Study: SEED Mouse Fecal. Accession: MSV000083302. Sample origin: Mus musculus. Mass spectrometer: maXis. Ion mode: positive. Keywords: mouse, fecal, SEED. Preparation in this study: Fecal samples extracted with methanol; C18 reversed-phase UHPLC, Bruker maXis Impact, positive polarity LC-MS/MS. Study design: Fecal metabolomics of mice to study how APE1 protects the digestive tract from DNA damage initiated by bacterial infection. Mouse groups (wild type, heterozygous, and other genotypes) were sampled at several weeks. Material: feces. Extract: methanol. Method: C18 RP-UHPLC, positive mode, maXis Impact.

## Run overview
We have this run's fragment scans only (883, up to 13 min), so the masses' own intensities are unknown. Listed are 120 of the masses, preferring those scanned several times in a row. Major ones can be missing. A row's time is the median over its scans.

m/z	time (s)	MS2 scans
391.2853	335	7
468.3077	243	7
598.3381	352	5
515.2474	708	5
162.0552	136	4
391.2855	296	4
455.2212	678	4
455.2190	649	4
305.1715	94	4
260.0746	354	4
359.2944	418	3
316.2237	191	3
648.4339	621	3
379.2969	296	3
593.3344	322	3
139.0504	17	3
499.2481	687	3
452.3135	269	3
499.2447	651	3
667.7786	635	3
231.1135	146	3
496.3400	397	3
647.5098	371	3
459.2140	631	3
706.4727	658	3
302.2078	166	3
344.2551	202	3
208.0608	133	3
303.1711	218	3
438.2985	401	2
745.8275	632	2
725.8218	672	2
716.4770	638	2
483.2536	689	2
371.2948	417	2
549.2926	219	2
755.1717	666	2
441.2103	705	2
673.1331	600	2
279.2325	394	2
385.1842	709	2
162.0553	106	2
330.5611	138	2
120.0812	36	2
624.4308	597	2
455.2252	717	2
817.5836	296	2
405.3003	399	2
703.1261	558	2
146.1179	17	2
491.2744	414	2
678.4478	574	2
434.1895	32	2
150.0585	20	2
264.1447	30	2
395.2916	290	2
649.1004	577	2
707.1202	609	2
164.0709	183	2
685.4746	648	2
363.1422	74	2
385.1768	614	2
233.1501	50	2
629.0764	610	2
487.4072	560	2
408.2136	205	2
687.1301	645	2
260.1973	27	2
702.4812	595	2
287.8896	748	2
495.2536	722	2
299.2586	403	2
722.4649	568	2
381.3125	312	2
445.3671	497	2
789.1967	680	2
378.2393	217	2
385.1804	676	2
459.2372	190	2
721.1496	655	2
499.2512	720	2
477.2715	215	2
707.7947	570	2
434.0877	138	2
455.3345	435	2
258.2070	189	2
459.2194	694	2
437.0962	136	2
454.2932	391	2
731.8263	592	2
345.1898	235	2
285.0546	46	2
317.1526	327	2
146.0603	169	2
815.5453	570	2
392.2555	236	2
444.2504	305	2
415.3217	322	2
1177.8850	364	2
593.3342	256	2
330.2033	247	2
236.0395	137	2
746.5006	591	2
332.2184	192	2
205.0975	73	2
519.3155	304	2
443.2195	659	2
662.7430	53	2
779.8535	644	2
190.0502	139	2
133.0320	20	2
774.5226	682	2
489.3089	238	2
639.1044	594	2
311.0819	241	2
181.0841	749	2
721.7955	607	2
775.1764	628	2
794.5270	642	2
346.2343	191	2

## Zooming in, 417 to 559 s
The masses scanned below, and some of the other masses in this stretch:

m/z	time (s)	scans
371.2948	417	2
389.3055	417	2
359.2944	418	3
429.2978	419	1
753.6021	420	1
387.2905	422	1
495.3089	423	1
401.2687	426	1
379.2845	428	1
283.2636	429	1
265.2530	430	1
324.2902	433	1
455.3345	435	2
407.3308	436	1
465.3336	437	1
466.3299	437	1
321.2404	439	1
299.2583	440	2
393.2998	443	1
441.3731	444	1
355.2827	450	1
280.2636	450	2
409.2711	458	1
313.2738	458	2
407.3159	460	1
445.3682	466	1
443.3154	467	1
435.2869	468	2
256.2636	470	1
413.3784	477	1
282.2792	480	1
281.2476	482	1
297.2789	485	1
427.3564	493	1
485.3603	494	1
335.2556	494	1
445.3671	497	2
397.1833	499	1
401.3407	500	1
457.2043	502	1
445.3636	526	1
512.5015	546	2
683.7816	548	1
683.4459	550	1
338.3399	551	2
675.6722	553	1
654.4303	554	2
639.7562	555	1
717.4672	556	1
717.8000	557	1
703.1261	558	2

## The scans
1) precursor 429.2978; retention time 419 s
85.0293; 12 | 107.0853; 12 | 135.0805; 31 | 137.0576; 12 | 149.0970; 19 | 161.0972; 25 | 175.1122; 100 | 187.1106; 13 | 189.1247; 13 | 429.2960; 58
Fragments with one fitting formula: 149.0970 C10H13O+, 85.0293 C4H5O2+. Tentative formulas, best first: C25H42NaO4+, score 0.34.

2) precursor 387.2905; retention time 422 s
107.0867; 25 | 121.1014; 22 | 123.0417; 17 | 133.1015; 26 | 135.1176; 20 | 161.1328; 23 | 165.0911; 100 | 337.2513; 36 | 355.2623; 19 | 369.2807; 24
C25H39O3+; most likely C25H38O3 as [M+H]+. No structure assigned. (p = 0.83).
Peak formulas, by exact mass:
m/z 107.0867 C8H11+
m/z 121.1014 C9H13+
m/z 133.1015 C10H13+
m/z 135.1176 C10H15+
m/z 161.1328 C12H17+
m/z 165.0911 C10H13O2+
m/z 369.2807 C25H37O2+ (loss of H2O)
Structure candidates for C25H38O3 [M+H]+, most likely first:
Dexanabinol, CCCCCCC(C)(C)c1cc(O)c2c(c1)OC(C)(C)C1CC=C(CO)CC21 (0.17)
COC1=CCC2C(C(C)C=CC=C(C)C)CCC2(C)CC2C1C(=O)CC2(C)O (0.05)
other (0.78)

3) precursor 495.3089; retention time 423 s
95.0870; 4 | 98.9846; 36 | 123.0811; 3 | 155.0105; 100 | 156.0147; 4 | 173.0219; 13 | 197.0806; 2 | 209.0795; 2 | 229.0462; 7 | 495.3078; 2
C24H48O8P+; most likely C24H47O8P as [M+H]+. No structure assigned. (p = 0.96). Likely class: Glycerophospholipids.
Peak formulas, by exact mass:
m/z 98.9846 H4O4P+
m/z 155.0105 C3H8O5P+
m/z 173.0219 C3H10O6P+
m/z 495.3078 C24H48O8P+ precursor

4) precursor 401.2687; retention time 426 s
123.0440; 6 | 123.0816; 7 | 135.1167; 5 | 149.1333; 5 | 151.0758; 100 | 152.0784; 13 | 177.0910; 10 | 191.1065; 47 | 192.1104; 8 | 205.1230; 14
[M+H]+ of C25H36O4; best candidate, uncertain: 11'-carboxy-gamma-tocotrienol, CC(=CCCC1(C)CCc2cc(O)c(C)c(C)c2O1)CCC=C(C)CCC(=O)O. (p = 0.56). Likely class: Prenol lipids.
Peak formulas, by exact mass:
m/z 123.0816 C8H11O+
m/z 135.1167 C10H15+
m/z 149.1333 C11H17+
m/z 151.0758 C9H11O2+
m/z 177.0910 C11H13O2+
m/z 191.1065 C12H15O2+
m/z 205.1230 C13H17O2+
Structure candidates for C25H36O4 [M+H]+, most likely first:
11'-carboxy-gamma-tocotrienol, CC(=CCCC1(C)CCc2cc(O)c(C)c(C)c2O1)CCC=C(C)CCC(=O)O (0.56)
other (0.44)

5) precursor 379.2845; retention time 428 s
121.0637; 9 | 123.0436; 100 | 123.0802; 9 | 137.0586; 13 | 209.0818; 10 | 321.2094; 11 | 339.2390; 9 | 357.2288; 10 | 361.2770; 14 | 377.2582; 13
Best ion formula, uncertain: C23H39O4+. (p = 0.88).
Peak formulas, by exact mass:
m/z 123.0802 C8H11O+
m/z 209.0818 C11H13O4+

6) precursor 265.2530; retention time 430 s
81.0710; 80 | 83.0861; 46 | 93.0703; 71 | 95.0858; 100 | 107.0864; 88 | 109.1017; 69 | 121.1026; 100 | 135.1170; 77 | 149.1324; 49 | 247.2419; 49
Ion formula C18H33O+; adduct and structure open. (p = 1.00).
Peak formulas, by exact mass:
m/z 81.0710 C6H9+
m/z 83.0861 C6H11+
m/z 93.0703 C7H9+
m/z 95.0858 C7H11+
m/z 107.0864 C8H11+
m/z 109.1017 C8H13+
m/z 135.1170 C10H15+
m/z 149.1324 C11H17+

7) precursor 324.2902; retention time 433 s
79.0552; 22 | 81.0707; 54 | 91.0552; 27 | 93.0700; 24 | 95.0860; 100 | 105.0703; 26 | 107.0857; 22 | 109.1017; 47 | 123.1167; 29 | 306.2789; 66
C20H38NO2+; most likely C20H37NO2 as [M+H]+. No structure assigned. (p = 0.98).
Peak formulas, by exact mass:
m/z 79.0552 C6H7+
m/z 81.0707 C6H9+
m/z 91.0552 C7H7+
m/z 93.0700 C7H9+
m/z 95.0860 C7H11+
m/z 105.0703 C8H9+
m/z 107.0857 C8H11+
m/z 109.1017 C8H13+
m/z 123.1167 C9H15+

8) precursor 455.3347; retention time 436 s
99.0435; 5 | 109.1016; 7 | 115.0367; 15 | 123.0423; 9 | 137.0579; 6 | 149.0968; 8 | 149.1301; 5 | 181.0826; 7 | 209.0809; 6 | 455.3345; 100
Best ion formula, uncertain: C24H48NaO6+. (p = 0.52).
Peak formulas, by exact mass:
m/z 99.0435 C5H7O2+
m/z 109.1016 C8H13+
m/z 115.0367 C3H8NaO3+
m/z 137.0579 C6H10NaO2+
m/z 149.0968 C10H13O+
m/z 455.3345 C24H48NaO6+ precursor

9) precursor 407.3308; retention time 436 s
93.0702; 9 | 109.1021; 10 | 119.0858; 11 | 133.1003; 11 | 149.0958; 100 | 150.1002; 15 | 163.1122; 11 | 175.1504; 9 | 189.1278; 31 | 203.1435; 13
Best ion formula, uncertain: C29H43O+. Another ion of the same compound would help confirm this. (p = 0.56).
Peak formulas, by exact mass:
m/z 93.0702 C7H9+
m/z 109.1021 C8H13+
m/z 119.0858 C9H11+
m/z 149.0958 C10H13O+
m/z 163.1122 C11H15O+
m/z 189.1278 C13H17O+
m/z 203.1435 C14H19O+

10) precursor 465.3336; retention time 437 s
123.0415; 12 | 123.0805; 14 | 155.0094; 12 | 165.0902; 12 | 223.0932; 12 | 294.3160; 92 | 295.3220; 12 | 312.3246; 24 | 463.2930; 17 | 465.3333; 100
Best ion formula, uncertain: C24H50O6P+. This scan alone may not settle the call.

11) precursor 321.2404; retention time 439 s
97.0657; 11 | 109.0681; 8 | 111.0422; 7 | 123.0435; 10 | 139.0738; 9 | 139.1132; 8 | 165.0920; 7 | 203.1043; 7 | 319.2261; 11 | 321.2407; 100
Best ion formula, uncertain: C18H34NaO3+.

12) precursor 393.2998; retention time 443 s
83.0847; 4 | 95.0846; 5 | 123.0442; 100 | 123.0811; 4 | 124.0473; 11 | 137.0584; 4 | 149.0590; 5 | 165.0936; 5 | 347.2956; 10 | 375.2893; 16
C24H41O4+; most likely C24H40O4 as [M+H]+. No structure assigned. This scan alone may not settle the call. (p = 0.75).
Peak formulas, by exact mass:
m/z 123.0811 C8H11O+
m/z 347.2956 C23H39O2+ (loss of CH2O2)
m/z 375.2893 C24H39O3+ (loss of H2O)

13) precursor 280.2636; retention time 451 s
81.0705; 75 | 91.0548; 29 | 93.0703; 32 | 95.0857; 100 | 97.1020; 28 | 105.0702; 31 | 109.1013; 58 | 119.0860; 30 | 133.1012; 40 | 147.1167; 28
A weak lead: FA 18:2 amide, C18H33NO, [M+H]+. (p = 0.65).
Peak formulas, by exact mass:
m/z 81.0705 C6H9+
m/z 91.0548 C7H7+
m/z 93.0703 C7H9+
m/z 95.0857 C7H11+
m/z 97.1020 C7H13+
m/z 105.0702 C8H9+
m/z 109.1013 C8H13+
m/z 119.0860 C9H11+
m/z 133.1012 C10H13+
m/z 147.1167 C11H15+

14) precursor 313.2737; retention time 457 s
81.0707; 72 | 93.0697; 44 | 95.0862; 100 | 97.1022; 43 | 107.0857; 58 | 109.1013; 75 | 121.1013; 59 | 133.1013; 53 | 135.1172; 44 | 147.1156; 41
C19H37O3+; most likely C19H36O3 as [M+H]+. No structure assigned. (p = 0.79).
Peak formulas, by exact mass:
m/z 81.0707 C6H9+
m/z 93.0697 C7H9+
m/z 95.0862 C7H11+
m/z 97.1022 C7H13+
m/z 107.0857 C8H11+
m/z 109.1013 C8H13+
m/z 121.1013 C9H13+
m/z 133.1013 C10H13+
m/z 135.1172 C10H15+

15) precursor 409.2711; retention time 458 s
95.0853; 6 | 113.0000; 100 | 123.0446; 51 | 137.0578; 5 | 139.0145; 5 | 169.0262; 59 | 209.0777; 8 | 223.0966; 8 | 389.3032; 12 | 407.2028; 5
Fragments with one fitting formula: 95.0853 C7H11+. Tentative formulas, best first: C20H42O6P+, score 0.21.

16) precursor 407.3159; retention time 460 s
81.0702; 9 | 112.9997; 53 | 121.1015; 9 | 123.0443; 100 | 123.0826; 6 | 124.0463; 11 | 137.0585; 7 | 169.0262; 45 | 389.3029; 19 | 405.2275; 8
Ion formula C25H43O4+; adduct and structure open. This scan alone may not settle the call.

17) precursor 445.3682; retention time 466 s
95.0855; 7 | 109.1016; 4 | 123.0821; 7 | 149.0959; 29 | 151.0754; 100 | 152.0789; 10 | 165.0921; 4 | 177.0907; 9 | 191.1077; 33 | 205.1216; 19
Best ion formula, uncertain: C29H49O3+. (p = 0.64).
Peak formulas, by exact mass:
m/z 95.0855 C7H11+
m/z 109.1016 C8H13+
m/z 149.0959 C10H13O+
m/z 151.0754 C9H11O2+
m/z 165.0921 C10H13O2+
m/z 177.0907 C11H13O2+
m/z 191.1077 C12H15O2+

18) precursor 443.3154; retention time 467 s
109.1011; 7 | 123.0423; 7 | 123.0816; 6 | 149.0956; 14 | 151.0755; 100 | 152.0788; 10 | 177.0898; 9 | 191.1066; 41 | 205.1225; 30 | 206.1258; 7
Tentatively CC(=CCCC1(C)CCc2c(C)c(O)cc(C)c2O1)CCC=C(C)CCCC(C)C(=O)O or a related isomer (C28H42O4, [M+H]+). (p = 0.52). Likely class: Prenol lipids.
Peak formulas, by exact mass:
m/z 109.1011 C8H13+
m/z 123.0816 C8H11O+
m/z 151.0755 C9H11O2+
m/z 191.1066 C12H15O2+
m/z 205.1225 C13H17O2+
Structure candidates for C28H42O4 [M+H]+, most likely first:
CC(=CCCC1(C)CCc2c(C)c(O)cc(C)c2O1)CCC=C(C)CCCC(C)C(=O)O (0.08)
COc1cc(C)c2c(c1)CCC(C)(CCC=C(C)CCC=C(C)CCCC(C)C(=O)O)O2 (0.08)
CC(=CCCC1(C)CCc2cc(O)c(C)c(C)c2O1)CCC=C(C)CCCC(C)C(=O)O (in silico) (0.07)
COC(=O)C(C)CCCC(C)=CCCC(C)=CCCC1(C)CCc2cc(O)cc(C)c2O1 (0.04)
other (0.73)

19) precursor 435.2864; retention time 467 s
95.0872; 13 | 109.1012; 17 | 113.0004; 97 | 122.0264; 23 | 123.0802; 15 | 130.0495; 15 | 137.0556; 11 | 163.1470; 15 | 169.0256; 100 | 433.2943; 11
Fragments with one fitting formula: 109.1012 C8H13+.

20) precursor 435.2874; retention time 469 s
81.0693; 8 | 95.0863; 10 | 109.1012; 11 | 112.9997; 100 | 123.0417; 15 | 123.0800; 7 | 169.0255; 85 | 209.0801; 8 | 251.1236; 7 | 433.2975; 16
Fragments with one fitting formula: 169.0255 C6H5N2O4+, 109.1012 C8H13+, 95.0863 C7H11+.

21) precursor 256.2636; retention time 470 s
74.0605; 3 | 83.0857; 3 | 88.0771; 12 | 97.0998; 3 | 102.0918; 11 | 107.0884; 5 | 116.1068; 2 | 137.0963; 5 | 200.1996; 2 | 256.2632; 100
C16H34NO+; most likely C16H33NO as [M+H]+. No structure assigned.

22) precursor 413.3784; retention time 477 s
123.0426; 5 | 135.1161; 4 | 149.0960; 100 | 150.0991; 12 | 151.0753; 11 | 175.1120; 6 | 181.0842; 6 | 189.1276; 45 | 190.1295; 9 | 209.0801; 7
[M+H-H2O]+ of C29H50O2; probably alpha-Tocopherol, Cc1c(C)c2c(c(C)c1O)CCC(C)(CCCC(C)CCCC(C)CCCC(C)C)O2 or a near isomer. This scan alone may not settle the call. (p = 0.87).
Peak formulas, by exact mass:
m/z 149.0960 C10H13O+
m/z 175.1120 C12H15O+
m/z 189.1276 C13H17O+

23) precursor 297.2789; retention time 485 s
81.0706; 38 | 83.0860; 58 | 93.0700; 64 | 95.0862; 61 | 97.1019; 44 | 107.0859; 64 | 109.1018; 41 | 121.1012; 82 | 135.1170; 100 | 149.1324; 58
C19H37O2+; most likely C19H36O2 as [M+H]+. No structure assigned. (p = 0.82). Likely class: Fatty Acyls.
Peak formulas, by exact mass:
m/z 81.0706 C6H9+
m/z 83.0860 C6H11+
m/z 93.0700 C7H9+
m/z 95.0862 C7H11+
m/z 97.1019 C7H13+
m/z 107.0859 C8H11+
m/z 109.1018 C8H13+
m/z 121.1012 C9H13+
m/z 135.1170 C10H15+
m/z 149.1324 C11H17+

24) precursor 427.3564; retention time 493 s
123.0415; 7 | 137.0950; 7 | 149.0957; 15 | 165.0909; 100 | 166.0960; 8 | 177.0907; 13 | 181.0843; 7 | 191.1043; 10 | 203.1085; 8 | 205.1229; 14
Ion formula C29H47O2+; adduct and structure open. This scan alone may not settle the call. (p = 0.90).
Peak formulas, by exact mass:
m/z 149.0957 C10H13O+
m/z 165.0909 C10H13O2+
m/z 177.0907 C11H13O2+
m/z 205.1229 C13H17O2+
Structure candidates for C29H46O2 [M+H]+, most likely first:
CC(C)=CCCC(C)=CCCC(C)CCCC1(C)CCc2c(C)c(O)c(C)c(C)c2O1 (0.13)
other (0.87)

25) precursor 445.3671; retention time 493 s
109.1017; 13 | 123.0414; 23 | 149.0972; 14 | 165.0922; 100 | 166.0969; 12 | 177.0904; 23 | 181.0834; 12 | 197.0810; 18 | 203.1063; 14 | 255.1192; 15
Ion formula C29H49O3+; adduct and structure open. This scan alone may not settle the call.

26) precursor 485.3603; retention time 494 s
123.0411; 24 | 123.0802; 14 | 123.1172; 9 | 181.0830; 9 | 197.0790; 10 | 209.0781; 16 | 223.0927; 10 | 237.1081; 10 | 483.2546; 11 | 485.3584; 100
Fragments with one fitting formula: 123.1172 C9H15+.

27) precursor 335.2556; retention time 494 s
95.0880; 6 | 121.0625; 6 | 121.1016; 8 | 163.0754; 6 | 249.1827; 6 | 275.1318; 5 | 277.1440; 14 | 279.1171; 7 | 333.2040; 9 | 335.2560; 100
Ion formula C19H36NaO3+; adduct and structure open. Another ion of the same compound would help confirm this.

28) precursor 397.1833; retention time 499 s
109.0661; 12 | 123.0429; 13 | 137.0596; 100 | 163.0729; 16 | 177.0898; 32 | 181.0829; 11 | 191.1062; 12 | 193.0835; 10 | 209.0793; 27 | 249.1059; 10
Unassigned.

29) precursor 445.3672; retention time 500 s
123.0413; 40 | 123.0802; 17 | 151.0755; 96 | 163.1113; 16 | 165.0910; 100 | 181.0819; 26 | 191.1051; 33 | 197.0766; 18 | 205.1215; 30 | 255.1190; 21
Best ion formula, uncertain: C29H49O3+. This scan alone may not settle the call.

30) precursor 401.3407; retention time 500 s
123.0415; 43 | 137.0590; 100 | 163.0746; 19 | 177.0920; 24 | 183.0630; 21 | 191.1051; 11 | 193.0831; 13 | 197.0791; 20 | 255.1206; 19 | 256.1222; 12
Best ion formula, uncertain: C27H45O2+. This scan alone may not settle the call. Much of the strong signal is not assigned to this ion.

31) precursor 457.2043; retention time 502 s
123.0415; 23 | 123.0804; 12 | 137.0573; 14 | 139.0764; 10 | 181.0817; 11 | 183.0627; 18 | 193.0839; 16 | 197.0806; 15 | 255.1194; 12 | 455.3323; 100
Fragments with one fitting formula: 139.0764 C8H11O2+.

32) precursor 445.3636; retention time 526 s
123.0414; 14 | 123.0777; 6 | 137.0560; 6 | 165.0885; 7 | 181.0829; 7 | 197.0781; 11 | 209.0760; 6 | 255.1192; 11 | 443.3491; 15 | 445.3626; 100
Not annotated.

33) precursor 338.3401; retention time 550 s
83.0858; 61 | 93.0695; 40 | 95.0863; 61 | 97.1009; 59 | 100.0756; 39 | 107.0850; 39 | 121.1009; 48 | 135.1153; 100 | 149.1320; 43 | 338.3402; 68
Fragments with one fitting formula: 97.1009 C7H13+, 95.0863 C7H11+, 83.0858 C6H11+.

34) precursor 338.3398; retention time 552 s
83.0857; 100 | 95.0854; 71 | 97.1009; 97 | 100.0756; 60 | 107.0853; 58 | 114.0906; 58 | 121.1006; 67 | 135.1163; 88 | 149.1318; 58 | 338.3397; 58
Fragments with one fitting formula: 107.0853 C8H11+, 97.1009 C7H13+, 95.0854 C7H11+, 83.0857 C6H11+.

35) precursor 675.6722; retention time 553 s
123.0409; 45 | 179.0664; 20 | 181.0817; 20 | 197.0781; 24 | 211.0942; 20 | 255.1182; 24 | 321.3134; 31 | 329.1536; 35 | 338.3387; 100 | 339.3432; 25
Possibly a dimer of the ion at 338.3387.

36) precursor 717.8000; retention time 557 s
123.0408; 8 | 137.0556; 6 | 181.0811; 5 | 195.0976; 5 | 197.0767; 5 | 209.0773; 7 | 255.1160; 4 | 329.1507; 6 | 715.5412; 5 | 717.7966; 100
Not annotated.

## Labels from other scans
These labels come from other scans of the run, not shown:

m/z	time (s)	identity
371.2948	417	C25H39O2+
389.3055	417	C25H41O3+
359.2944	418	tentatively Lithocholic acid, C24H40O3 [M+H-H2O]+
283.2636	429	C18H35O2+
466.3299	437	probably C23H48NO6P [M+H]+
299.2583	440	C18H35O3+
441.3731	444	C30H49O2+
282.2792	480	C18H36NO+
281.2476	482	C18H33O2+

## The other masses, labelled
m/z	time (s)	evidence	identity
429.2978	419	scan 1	not assigned
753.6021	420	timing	probably [2M+H]+ of the molecule that gives 359.2944 (tentatively Lithocholic acid)
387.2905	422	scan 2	probably C25H38O3 [M+H]+
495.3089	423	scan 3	probably C24H47O8P [M+H]+
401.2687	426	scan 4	tentatively 11'-carboxy-gamma-tocotrienol, C25H36O4 [M+H]+
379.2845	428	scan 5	tentatively C23H39O4+
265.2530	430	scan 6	C18H33O+
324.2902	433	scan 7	probably C20H37NO2 [M+H]+
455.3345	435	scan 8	tentatively C24H48NaO6+
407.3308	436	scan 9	tentatively C29H43O+
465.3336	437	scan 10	tentatively C24H50O6P+
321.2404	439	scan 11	tentatively C18H34NaO3+
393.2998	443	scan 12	probably C24H40O4 [M+H]+
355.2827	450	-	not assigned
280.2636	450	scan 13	tentatively FA 18:2 amide, C18H33NO [M+H]+
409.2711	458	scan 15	not assigned
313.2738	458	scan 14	probably C19H36O3 [M+H]+
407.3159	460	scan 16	probably C25H43O4+
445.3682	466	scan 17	tentatively C29H49O3+
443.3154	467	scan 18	tentatively CC(=CCCC1(C)CCc2c(C)c(O)cc(C)c2O1)CCC=C(C)CCCC(C)C(=O)O or an isomer, C28H42O4 [M+H]+
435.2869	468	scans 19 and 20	not assigned
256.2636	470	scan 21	probably C16H33NO [M+H]+
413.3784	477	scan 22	likely alpha-Tocopherol or an isomer, C29H50O2 [M+H-H2O]+
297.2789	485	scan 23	probably C19H36O2 [M+H]+
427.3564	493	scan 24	probably C29H47O2+
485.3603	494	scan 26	not assigned
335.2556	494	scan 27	probably C19H36NaO3+
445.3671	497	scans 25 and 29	probably C29H49O3+
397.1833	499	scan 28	not assigned
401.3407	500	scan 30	tentatively C27H45O2+ (the spectrum may be mixed)
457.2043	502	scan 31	not assigned
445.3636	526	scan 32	not assigned
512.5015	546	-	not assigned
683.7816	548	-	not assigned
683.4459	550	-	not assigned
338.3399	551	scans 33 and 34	not assigned
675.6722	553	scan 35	not assigned
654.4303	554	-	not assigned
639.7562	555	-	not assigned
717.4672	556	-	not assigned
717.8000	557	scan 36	not assigned
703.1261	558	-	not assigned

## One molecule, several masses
- At 418 s, 2 masses probably come from one molecule, tentatively Lithocholic acid (C24H40O3): 359.2944 [M+H-H2O]+ and 753.6021 [2M+H]+.